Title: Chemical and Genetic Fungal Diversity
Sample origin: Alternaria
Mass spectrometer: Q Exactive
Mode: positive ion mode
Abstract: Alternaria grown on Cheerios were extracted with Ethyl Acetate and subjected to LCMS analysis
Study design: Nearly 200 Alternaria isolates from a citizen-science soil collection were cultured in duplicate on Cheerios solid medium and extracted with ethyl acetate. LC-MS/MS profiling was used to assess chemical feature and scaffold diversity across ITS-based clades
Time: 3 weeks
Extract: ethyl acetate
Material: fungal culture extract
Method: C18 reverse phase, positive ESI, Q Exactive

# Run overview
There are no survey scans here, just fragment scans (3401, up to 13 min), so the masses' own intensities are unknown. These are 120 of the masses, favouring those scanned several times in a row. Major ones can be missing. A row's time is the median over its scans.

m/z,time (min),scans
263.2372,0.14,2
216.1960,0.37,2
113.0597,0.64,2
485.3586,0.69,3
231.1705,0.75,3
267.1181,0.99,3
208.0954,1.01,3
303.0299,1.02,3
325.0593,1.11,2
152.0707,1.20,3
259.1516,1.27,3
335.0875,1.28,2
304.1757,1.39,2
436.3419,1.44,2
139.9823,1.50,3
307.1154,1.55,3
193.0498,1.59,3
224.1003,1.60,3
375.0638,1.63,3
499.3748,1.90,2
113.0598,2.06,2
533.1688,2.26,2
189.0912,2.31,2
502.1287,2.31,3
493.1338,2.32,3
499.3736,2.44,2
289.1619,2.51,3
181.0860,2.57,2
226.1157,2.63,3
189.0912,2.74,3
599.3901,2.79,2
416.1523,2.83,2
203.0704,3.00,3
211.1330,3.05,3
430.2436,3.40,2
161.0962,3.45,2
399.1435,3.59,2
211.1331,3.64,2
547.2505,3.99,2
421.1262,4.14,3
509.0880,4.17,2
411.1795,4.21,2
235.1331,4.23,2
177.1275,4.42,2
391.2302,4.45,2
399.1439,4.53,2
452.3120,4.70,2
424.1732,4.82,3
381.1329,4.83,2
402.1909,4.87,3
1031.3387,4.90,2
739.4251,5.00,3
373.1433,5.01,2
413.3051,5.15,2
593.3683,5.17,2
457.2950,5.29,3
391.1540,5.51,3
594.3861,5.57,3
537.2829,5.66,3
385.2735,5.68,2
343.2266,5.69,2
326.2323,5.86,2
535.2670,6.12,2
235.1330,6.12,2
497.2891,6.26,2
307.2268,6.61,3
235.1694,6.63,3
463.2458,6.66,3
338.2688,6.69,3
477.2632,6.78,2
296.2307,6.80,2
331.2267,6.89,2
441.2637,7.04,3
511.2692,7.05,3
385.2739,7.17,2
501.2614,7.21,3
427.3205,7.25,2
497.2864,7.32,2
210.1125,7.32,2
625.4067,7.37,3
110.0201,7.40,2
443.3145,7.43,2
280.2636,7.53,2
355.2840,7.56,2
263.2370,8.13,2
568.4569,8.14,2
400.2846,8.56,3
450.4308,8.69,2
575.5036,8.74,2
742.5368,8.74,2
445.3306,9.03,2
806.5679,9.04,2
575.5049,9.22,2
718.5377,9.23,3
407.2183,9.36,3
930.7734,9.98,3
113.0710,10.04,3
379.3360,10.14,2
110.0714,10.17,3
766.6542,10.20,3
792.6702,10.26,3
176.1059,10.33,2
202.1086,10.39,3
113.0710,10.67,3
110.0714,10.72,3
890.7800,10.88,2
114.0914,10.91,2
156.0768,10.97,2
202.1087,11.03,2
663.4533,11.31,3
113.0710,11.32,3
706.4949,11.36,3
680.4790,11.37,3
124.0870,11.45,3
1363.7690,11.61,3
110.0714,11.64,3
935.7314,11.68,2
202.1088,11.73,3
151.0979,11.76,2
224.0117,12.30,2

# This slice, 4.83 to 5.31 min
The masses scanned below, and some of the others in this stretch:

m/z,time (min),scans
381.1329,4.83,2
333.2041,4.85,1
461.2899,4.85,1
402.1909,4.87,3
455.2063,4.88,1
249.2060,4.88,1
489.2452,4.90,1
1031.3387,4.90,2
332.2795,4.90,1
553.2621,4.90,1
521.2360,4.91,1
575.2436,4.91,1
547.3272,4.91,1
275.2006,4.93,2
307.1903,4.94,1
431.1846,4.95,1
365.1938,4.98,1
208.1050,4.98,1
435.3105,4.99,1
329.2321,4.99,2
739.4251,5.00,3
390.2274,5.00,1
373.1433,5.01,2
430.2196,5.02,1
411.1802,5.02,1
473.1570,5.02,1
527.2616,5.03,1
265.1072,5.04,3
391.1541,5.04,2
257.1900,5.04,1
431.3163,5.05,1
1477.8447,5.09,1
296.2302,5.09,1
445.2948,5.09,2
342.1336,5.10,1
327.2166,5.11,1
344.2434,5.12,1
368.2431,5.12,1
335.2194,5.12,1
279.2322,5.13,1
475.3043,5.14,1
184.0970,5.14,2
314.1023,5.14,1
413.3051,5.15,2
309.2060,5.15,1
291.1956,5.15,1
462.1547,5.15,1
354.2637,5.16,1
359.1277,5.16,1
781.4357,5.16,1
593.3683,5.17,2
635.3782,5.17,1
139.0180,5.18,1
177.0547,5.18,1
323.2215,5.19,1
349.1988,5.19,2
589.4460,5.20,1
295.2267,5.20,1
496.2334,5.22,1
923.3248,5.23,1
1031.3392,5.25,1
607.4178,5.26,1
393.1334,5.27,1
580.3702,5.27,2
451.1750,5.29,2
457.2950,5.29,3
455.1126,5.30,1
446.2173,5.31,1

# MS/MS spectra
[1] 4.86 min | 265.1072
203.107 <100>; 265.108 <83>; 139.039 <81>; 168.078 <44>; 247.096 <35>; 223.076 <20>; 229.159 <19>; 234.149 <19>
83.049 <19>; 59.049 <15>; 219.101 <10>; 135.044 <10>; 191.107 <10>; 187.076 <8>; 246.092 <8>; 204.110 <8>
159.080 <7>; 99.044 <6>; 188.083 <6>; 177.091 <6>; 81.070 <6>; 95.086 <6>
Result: C14H17O5+; most likely C14H16O5 as [M+H]+. No structure assigned. Confidence 0.94.
Assigned peaks: 59.049 C3H7O+; 81.070 C6H9+; 83.049 C5H7O+; 95.086 C7H11+; 99.044 C5H7O2+; 135.044 C8H7O2+; 139.039 C7H7O3+; 159.080 C11H11O+; 168.078 C9H12O3+•; 177.091 C11H13O2+; 187.076 C12H11O2+; 191.107 C12H15O2+; 203.107 C13H15O2+; 219.101 C13H15O3+; 247.096 C14H15O4+; 265.108 C14H17O5+ (precursor)
Ranked candidates for C14H16O5 [M+H]+: 30% COc1cc(C(C)C2OC(=O)C=C2C)oc(=O)c1C; 70% not listed

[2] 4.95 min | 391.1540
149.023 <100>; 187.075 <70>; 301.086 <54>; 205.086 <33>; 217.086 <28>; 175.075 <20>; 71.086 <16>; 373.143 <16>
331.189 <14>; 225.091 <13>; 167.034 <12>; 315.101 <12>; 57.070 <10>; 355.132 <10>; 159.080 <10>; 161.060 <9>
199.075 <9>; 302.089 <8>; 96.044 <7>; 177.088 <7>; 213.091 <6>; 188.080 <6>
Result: C24H23O5+; most likely C24H22O5 as [M+H]+. No structure assigned. Confidence 0.80.
Assigned peaks: 57.070 C4H9+; 71.086 C5H11+; 149.023 C8H5O3+; 159.080 C11H11O+; 161.060 C10H9O2+; 167.034 C8H7O4+; 175.075 C11H11O2+; 187.075 C12H11O2+; 199.075 C13H11O2+; 205.086 C12H13O3+; 213.091 C14H13O2+; 217.086 C13H13O3+; 225.091 C15H13O2+; 301.086 C20H13O3+; 315.101 C21H15O3+; 355.132 C24H19O3+; 373.143 C24H21O4+

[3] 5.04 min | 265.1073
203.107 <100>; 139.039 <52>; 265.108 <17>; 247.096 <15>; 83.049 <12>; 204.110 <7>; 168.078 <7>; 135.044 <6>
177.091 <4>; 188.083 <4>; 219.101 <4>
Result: The ion is C14H17O5+. Confidence 1.00.
Assigned peaks: 83.049 C5H7O+; 135.044 C8H7O2+; 139.039 C7H7O3+; 177.091 C11H13O2+; 203.107 C13H15O2+; 247.096 C14H15O4+; 265.108 C14H17O5+ (precursor)

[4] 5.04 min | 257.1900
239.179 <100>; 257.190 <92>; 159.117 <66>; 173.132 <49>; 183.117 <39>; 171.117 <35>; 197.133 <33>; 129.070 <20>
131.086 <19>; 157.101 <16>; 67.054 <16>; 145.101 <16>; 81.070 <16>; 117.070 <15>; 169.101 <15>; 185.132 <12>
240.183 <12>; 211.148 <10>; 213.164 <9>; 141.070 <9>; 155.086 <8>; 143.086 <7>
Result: The ion is C18H25O+. Confidence 1.00.
Assigned peaks: 67.054 C5H7+; 81.070 C6H9+; 117.070 C9H9+; 129.070 C10H9+; 131.086 C10H11+; 141.070 C11H9+; 143.086 C11H11+; 145.101 C11H13+; 155.086 C12H11+; 157.101 C12H13+; 159.117 C12H15+; 169.101 C13H13+; 171.117 C13H15+; 173.132 C13H17+; 183.117 C14H15+; 185.132 C14H17+; 197.133 C15H17+; 211.148 C16H19+; 213.164 C16H21+; 239.179 C18H23+; 257.190 C18H25O+ (precursor)

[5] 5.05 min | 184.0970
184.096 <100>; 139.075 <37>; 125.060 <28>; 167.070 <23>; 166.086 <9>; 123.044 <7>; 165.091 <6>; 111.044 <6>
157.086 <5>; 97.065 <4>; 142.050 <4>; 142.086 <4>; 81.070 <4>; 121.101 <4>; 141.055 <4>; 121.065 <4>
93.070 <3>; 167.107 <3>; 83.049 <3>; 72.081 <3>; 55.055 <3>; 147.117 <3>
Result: The ion is C9H14NO3+. Confidence 1.00.
Assigned peaks: 55.055 C4H7+; 72.081 C4H10N+; 81.070 C6H9+; 83.049 C5H7O+; 93.070 C7H9+; 97.065 C6H9O+; 111.044 C6H7O2+; 121.065 C8H9O+; 123.044 C7H7O2+; 125.060 C7H9O2+; 139.075 C8H11O2+; 141.055 C7H9O3+; 142.050 C6H8NO3+; 142.086 C7H12NO2+; 157.086 C8H13O3+; 166.086 C9H12NO2+; 167.070 C9H11O3+; 184.096 C9H14NO3+ (precursor)

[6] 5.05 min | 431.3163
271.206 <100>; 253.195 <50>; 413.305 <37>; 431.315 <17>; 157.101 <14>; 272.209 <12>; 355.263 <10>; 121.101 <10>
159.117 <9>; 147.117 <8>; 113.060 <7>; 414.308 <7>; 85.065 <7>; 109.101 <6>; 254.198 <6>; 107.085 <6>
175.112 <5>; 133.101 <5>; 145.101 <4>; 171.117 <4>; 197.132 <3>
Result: The ion is C27H43O4+. Confidence 1.00. Class: Steroids and steroid derivatives.
Assigned peaks: 85.065 C5H9O+; 107.085 C8H11+; 109.101 C8H13+; 113.060 C6H9O2+; 121.101 C9H13+; 133.101 C10H13+; 145.101 C11H13+; 147.117 C11H15+; 157.101 C12H13+; 159.117 C12H15+; 171.117 C13H15+; 175.112 C12H15O+; 253.195 C19H25+; 271.206 C19H27O+; 355.263 C24H35O2+; 413.305 C27H41O3+; 431.315 C27H43O4+ (precursor)

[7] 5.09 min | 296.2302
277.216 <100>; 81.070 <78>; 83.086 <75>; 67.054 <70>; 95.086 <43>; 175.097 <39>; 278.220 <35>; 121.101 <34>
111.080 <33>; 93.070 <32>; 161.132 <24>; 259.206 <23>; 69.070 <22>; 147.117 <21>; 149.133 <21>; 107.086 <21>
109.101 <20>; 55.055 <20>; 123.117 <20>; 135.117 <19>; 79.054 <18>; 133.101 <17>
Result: The ion is C18H31O3+. What was isolated is the M+1 isotope of that ion. Confidence 0.98.

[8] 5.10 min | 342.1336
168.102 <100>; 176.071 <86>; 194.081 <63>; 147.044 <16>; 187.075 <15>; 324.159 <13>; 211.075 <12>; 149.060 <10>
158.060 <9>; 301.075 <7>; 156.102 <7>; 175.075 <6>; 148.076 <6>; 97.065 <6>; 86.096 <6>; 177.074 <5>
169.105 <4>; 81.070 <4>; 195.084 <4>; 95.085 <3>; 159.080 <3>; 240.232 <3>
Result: C19H20NO5+; most likely C19H19NO5 as [M+H]+. No structure assigned. Confidence 0.75.
Assigned peaks: 81.070 C6H9+; 86.096 C5H12N+; 97.065 C6H9O+; 147.044 C9H7O2+; 148.076 C9H10NO+; 149.060 C9H9O2+; 156.102 C8H14NO2+; 158.060 C10H8NO+; 168.102 C9H14NO2+; 175.075 C11H11O2+; 176.071 C10H10NO2+; 187.075 C12H11O2+; 194.081 C10H12NO3+; 211.075 C14H11O2+

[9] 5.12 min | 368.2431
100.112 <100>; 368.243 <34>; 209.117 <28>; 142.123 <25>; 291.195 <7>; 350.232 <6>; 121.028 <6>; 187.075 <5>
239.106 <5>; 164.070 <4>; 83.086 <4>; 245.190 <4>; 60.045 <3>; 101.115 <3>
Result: The ion is C20H34NO5+. Confidence 1.00.
Assigned peaks: 100.112 C6H14N+; 121.028 C7H5O2+; 142.123 C8H16NO+; 164.070 C9H10NO2+; 187.075 C12H11O2+; 209.117 C12H17O3+; 291.195 C18H27O3+; 350.232 C20H32NO4+; 368.243 C20H34NO5+ (precursor)

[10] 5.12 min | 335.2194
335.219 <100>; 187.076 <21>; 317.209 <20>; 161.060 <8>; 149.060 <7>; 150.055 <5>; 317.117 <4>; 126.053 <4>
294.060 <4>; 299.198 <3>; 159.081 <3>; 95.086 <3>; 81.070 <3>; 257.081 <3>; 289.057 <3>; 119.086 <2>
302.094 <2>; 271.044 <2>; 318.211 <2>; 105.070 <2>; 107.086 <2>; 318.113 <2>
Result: The ion is C18H32NaO4+. This scan alone may not settle the call.

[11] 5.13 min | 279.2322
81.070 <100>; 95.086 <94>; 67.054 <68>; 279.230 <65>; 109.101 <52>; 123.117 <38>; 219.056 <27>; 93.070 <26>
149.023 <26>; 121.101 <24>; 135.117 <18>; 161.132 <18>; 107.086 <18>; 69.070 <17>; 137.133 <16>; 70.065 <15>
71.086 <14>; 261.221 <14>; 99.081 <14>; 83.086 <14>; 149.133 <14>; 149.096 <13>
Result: [M+H-H2O]+ of FA 18:2;O, C18H32O3; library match, given at the level the spectrum supports. (fatty acid).
Assigned peaks: 67.054 C5H7+; 69.070 C5H9+; 71.086 C5H11+; 81.070 C6H9+; 83.086 C6H11+; 93.070 C7H9+; 95.086 C7H11+; 99.081 C6H11O+; 107.086 C8H11+; 109.101 C8H13+; 121.101 C9H13+; 123.117 C9H15+; 135.117 C10H15+; 137.133 C10H17+; 149.096 C10H13O+; 149.133 C11H17+; 161.132 C12H17+; 261.221 C18H29O+; 279.230 C18H31O2+ (precursor)

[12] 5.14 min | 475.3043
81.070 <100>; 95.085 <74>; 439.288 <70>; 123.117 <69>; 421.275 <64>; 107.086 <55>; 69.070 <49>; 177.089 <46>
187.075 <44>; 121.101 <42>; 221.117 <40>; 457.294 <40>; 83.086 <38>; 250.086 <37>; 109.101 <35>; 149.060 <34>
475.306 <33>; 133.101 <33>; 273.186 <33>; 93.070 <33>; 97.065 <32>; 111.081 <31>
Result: Best ion formula, uncertain: C28H43O6+. This scan alone may not settle the call. Confidence 0.88.
Assigned peaks: 69.070 C5H9+; 81.070 C6H9+; 83.086 C6H11+; 93.070 C7H9+; 95.085 C7H11+; 97.065 C6H9O+; 107.086 C8H11+; 109.101 C8H13+; 111.081 C7H11O+; 121.101 C9H13+; 123.117 C9H15+; 133.101 C10H13+; 149.060 C9H9O2+; 187.075 C12H11O2+; 221.117 C13H17O3+; 273.186 C18H25O2+; 457.294 C28H41O5+; 475.306 C28H43O6+ (precursor)

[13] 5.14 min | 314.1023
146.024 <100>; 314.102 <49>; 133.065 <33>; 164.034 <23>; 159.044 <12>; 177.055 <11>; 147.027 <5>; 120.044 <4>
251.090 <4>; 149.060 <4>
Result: Best ion formula, uncertain: C17H16NO5+. Confidence 0.65.
Assigned peaks: 120.044 C7H6NO+; 133.065 C9H9O+; 159.044 C10H7O2+; 164.034 C8H6NO3+; 177.055 C10H9O3+; 314.102 C17H16NO5+ (precursor)

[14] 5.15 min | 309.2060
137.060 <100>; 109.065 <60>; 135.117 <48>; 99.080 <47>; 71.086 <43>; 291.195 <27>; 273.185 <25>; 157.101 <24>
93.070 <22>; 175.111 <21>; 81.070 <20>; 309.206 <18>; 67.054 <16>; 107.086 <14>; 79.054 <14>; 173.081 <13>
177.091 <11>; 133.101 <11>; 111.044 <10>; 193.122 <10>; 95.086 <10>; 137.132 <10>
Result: The ion is C18H29O4+. Confidence 1.00.
Assigned peaks: 67.054 C5H7+; 71.086 C5H11+; 79.054 C6H7+; 81.070 C6H9+; 93.070 C7H9+; 95.086 C7H11+; 99.080 C6H11O+; 107.086 C8H11+; 109.065 C7H9O+; 111.044 C6H7O2+; 133.101 C10H13+; 135.117 C10H15+; 137.060 C8H9O2+; 137.132 C10H17+; 157.101 C12H13+; 173.081 C8H13O4+; 175.111 C12H15O+; 177.091 C11H13O2+; 193.122 C12H17O2+; 273.185 C18H25O2+; 291.195 C18H27O3+; 309.206 C18H29O4+ (precursor)

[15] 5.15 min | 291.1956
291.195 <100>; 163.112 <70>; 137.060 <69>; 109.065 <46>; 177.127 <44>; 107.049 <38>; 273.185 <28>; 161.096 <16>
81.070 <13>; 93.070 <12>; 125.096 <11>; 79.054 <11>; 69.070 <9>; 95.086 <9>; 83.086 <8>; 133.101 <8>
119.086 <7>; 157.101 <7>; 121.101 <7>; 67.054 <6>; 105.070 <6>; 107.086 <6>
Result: The ion is C18H27O3+. Confidence 1.00.
Assigned peaks: 67.054 C5H7+; 69.070 C5H9+; 79.054 C6H7+; 81.070 C6H9+; 83.086 C6H11+; 93.070 C7H9+; 95.086 C7H11+; 105.070 C8H9+; 107.049 C7H7O+; 107.086 C8H11+; 109.065 C7H9O+; 119.086 C9H11+; 121.101 C9H13+; 125.096 C8H13O+; 133.101 C10H13+; 137.060 C8H9O2+; 157.101 C12H13+; 161.096 C11H13O+; 163.112 C11H15O+; 177.127 C12H17O+; 273.185 C18H25O2+; 291.195 C18H27O3+ (precursor)

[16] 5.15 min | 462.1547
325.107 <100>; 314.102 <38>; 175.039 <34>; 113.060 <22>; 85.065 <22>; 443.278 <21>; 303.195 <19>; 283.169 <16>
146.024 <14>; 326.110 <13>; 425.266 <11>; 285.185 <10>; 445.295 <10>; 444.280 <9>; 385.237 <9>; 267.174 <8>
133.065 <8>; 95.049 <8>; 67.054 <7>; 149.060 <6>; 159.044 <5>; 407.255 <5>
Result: Low-mass fragments fit 113.060 C6H9O2+, 95.049 C6H7O+, 85.065 C5H9O+, 67.054 C5H7+. No formula scored well. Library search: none.

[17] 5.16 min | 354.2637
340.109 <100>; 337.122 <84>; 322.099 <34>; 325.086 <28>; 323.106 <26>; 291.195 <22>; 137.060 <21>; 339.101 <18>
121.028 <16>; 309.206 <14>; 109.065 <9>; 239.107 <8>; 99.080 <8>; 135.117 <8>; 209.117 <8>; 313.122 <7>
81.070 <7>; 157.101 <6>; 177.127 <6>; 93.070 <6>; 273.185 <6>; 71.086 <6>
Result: C20H36NO4+; most likely C20H32O4 as [M+NH4]+. No structure assigned. Much of the strong signal is not assigned to this ion.

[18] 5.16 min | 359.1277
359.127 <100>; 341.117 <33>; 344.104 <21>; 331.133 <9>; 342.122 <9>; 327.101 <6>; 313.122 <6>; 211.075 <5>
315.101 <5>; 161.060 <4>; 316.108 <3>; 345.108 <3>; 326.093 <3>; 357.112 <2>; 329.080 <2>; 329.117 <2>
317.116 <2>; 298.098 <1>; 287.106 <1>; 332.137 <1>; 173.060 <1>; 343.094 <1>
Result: The ion is C23H19O4+. Confidence 0.96.
Assigned peaks: 161.060 C10H9O2+; 211.075 C14H11O2+; 287.106 C20H15O2+; 313.122 C22H17O2+; 315.101 C21H15O3+; 327.101 C22H15O3+; 329.080 C21H13O4+; 329.117 C22H17O3+; 331.133 C22H19O3+; 341.117 C23H17O3+; 344.104 C22H16O4+•; 359.127 C23H19O4+ (precursor)

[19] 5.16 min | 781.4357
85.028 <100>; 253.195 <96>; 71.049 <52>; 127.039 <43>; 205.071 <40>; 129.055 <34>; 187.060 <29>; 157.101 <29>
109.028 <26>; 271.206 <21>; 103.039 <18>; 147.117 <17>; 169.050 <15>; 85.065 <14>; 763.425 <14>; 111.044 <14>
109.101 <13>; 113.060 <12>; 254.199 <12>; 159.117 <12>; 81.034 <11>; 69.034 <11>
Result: C41H65O14+; most likely C41H64O14 as [M+H]+. No structure assigned. Confidence 0.81. Class: Steroids and steroid derivatives.
Assigned peaks: 69.034 C4H5O+; 71.049 C4H7O+; 81.034 C5H5O+; 85.028 C4H5O2+; 85.065 C5H9O+; 103.039 C4H7O3+; 109.028 C6H5O2+; 109.101 C8H13+; 111.044 C6H7O2+; 113.060 C6H9O2+; 127.039 C6H7O3+; 129.055 C6H9O3+; 147.117 C11H15+; 157.101 C12H13+; 159.117 C12H15+; 169.050 C8H9O4+; 187.060 C8H11O5+; 205.071 C8H13O6+; 253.195 C19H25+; 271.206 C19H27O+; 763.425 C41H63O13+

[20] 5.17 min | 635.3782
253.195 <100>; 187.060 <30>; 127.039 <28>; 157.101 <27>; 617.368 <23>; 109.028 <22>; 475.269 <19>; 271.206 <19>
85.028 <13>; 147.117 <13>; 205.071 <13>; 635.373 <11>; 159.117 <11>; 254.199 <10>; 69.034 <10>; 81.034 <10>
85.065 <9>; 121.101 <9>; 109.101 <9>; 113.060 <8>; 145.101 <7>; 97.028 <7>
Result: C35H55O10+; most likely C35H54O10 as [M+H]+. No structure assigned. Confidence 0.98. Class: Steroids and steroid derivatives.
Assigned peaks: 69.034 C4H5O+; 81.034 C5H5O+; 85.028 C4H5O2+; 85.065 C5H9O+; 97.028 C5H5O2+; 109.028 C6H5O2+; 109.101 C8H13+; 113.060 C6H9O2+; 121.101 C9H13+; 127.039 C6H7O3+; 145.101 C11H13+; 147.117 C11H15+; 157.101 C12H13+; 159.117 C12H15+; 187.060 C8H11O5+; 205.071 C8H13O6+; 253.195 C19H25+; 271.206 C19H27O+; 475.269 C27H39O7+; 617.368 C35H53O9+; 635.373 C35H55O10+ (precursor)

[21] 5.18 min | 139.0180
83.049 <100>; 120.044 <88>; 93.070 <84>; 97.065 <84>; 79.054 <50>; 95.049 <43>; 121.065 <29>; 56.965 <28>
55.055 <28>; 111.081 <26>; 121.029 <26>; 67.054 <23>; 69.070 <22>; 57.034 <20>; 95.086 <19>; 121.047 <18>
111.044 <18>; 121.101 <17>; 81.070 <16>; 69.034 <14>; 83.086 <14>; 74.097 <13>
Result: Reads as calcium adduct ion (CaC4H7N2O+). This scan alone may not settle the call. Confidence 0.77.

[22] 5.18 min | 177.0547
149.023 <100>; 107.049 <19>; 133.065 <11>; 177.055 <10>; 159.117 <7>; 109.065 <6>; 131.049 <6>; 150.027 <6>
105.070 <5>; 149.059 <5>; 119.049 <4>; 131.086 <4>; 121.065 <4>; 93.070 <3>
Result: The ion is C10H9O3+. Confidence 0.96.
Assigned peaks: 105.070 C8H9+; 107.049 C7H7O+; 119.049 C8H7O+; 131.049 C9H7O+; 133.065 C9H9O+; 149.023 C8H5O3+; 149.059 C9H9O2+; 177.055 C10H9O3+ (precursor)

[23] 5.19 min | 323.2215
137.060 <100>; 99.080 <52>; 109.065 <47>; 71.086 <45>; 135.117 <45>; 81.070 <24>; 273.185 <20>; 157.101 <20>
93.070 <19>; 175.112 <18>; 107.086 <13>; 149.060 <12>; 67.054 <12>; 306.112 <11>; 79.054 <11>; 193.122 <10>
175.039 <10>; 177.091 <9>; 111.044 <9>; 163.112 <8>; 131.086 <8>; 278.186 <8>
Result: The ion is C19H31O4+. Confidence 0.99.
Assigned peaks: 67.054 C5H7+; 71.086 C5H11+; 79.054 C6H7+; 81.070 C6H9+; 93.070 C7H9+; 99.080 C6H11O+; 107.086 C8H11+; 109.065 C7H9O+; 111.044 C6H7O2+; 131.086 C10H11+; 135.117 C10H15+; 137.060 C8H9O2+; 149.060 C9H9O2+; 157.101 C12H13+; 163.112 C11H15O+; 175.112 C12H15O+; 177.091 C11H13O2+; 193.122 C12H17O2+; 273.185 C18H25O2+

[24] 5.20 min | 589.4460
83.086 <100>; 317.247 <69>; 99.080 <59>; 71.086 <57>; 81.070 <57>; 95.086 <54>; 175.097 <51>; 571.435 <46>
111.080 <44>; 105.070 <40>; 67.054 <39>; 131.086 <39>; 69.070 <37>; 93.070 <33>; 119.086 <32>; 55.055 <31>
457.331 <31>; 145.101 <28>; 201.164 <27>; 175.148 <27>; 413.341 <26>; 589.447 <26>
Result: The ion is C36H61O6+. Confidence 0.95.
Assigned peaks: 55.055 C4H7+; 67.054 C5H7+; 69.070 C5H9+; 71.086 C5H11+; 81.070 C6H9+; 83.086 C6H11+; 93.070 C7H9+; 95.086 C7H11+; 99.080 C6H11O+; 105.070 C8H9+; 111.080 C7H11O+; 119.086 C9H11+; 131.086 C10H11+; 145.101 C11H13+; 175.097 C8H15O4+; 175.148 C13H19+; 201.164 C15H21+; 317.247 C21H33O2+; 413.341 C28H45O2+; 457.331 C29H45O4+; 571.435 C36H59O5+; 589.447 C36H61O6+ (precursor)

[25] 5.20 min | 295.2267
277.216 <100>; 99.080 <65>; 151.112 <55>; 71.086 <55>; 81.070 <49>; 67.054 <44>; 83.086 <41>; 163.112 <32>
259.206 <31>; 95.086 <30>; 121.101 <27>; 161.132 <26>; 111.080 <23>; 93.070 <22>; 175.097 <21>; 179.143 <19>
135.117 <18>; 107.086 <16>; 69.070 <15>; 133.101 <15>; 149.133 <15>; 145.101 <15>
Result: The ion is C18H31O3+. Confidence 1.00.
Assigned peaks: 67.054 C5H7+; 69.070 C5H9+; 71.086 C5H11+; 81.070 C6H9+; 83.086 C6H11+; 93.070 C7H9+; 95.086 C7H11+; 99.080 C6H11O+; 107.086 C8H11+; 111.080 C7H11O+; 121.101 C9H13+; 133.101 C10H13+; 135.117 C10H15+; 145.101 C11H13+; 149.133 C11H17+; 151.112 C10H15O+; 161.132 C12H17+; 163.112 C11H15O+; 179.143 C12H19O+; 259.206 C18H27O+; 277.216 C18H29O2+

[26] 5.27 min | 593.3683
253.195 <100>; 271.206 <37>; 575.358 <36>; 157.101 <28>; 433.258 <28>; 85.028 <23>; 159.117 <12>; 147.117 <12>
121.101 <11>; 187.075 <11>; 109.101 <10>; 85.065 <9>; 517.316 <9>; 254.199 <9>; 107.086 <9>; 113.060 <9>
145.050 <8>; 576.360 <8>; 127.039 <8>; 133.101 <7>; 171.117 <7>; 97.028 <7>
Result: The ion is C33H53O9+. Confidence 1.00. Class: Steroids and steroid derivatives.
Assigned peaks: 85.028 C4H5O2+; 85.065 C5H9O+; 97.028 C5H5O2+; 107.086 C8H11+; 109.101 C8H13+; 113.060 C6H9O2+; 121.101 C9H13+; 127.039 C6H7O3+; 133.101 C10H13+; 145.050 C6H9O4+; 147.117 C11H15+; 157.101 C12H13+; 159.117 C12H15+; 171.117 C13H15+; 187.075 C12H11O2+; 253.195 C19H25+; 271.206 C19H27O+; 433.258 C25H37O6+; 517.316 C30H45O7+; 575.358 C33H51O8+

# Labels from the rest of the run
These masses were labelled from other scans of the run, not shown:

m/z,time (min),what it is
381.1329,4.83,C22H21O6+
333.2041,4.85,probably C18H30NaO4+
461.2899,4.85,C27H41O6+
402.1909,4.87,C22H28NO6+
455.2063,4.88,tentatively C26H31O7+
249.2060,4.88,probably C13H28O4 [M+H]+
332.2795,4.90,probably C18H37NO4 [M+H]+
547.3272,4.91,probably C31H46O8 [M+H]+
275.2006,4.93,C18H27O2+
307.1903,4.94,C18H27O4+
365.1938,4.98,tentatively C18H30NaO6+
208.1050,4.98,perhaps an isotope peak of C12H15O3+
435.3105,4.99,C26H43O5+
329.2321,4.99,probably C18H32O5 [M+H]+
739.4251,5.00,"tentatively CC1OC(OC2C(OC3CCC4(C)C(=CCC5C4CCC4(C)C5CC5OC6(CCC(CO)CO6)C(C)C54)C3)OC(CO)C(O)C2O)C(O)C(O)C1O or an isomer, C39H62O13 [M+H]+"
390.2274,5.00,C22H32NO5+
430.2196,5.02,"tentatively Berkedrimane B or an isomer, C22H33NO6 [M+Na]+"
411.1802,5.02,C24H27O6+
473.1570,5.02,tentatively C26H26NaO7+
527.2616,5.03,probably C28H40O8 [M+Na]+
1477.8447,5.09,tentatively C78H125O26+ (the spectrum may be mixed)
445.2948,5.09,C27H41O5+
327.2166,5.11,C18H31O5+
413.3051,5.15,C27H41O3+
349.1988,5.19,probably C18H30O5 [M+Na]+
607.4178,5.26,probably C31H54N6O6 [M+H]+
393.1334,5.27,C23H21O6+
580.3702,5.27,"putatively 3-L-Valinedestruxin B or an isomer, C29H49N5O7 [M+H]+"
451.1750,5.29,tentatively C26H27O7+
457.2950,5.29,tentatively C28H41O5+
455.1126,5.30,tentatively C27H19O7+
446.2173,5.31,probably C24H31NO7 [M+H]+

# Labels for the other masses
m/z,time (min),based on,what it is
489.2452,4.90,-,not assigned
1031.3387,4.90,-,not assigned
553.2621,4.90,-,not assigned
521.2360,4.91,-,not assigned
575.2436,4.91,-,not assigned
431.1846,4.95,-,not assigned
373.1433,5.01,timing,probably [M+H-H2O]+ of the molecule that gives 391.1541 (C24H22O5)
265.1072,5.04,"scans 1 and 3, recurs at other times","probably C14H16O5 [M+H]+ (perhaps background, or a peak's tail)"
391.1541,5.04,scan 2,probably C24H22O5 [M+H]+
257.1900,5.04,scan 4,C18H25O+
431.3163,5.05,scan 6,C27H43O4+
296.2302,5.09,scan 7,perhaps an isotope peak of C18H31O3+
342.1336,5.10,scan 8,probably C19H19NO5 [M+H]+
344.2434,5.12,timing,probably [M+NH4]+ of the molecule that gives 349.1988 (C18H30O5)
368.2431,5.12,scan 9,C20H34NO5+
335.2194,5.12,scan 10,probably C18H32NaO4+
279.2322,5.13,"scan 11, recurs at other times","putatively FA 18:2;O, C18H32O3 [M+H-H2O]+ (perhaps background, or a peak's tail)"
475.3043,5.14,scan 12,tentatively C28H43O6+
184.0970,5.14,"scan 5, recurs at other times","C9H14NO3+ (perhaps background, or a peak's tail)"
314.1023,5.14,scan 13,tentatively C17H16NO5+
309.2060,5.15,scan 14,C18H29O4+
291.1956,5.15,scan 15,C18H27O3+
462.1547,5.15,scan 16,not assigned
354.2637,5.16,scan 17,probably C20H32O4 [M+NH4]+ (the spectrum may be mixed)
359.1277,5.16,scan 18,C23H19O4+
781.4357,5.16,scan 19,probably C41H64O14 [M+H]+
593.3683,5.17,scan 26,C33H53O9+
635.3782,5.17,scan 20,probably C35H54O10 [M+H]+
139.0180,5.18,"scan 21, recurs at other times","probably a calcium adduct ion (perhaps background, or a peak's tail)"
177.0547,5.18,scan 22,C10H9O3+
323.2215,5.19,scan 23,C19H31O4+
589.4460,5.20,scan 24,C36H61O6+
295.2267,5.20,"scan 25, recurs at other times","C18H31O3+ (perhaps background, or a peak's tail)"
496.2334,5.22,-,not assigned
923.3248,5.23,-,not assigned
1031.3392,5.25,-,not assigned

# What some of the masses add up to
- At 5.04 min, 2 masses probably come from one molecule, C24H22O5: 391.1541 [M+H]+ and 373.1433 [M+H-H2O]+.
- At 5.19 min, 2 masses probably come from one molecule, C18H30O5: 349.1988 [M+Na]+ and 344.2434 [M+NH4]+.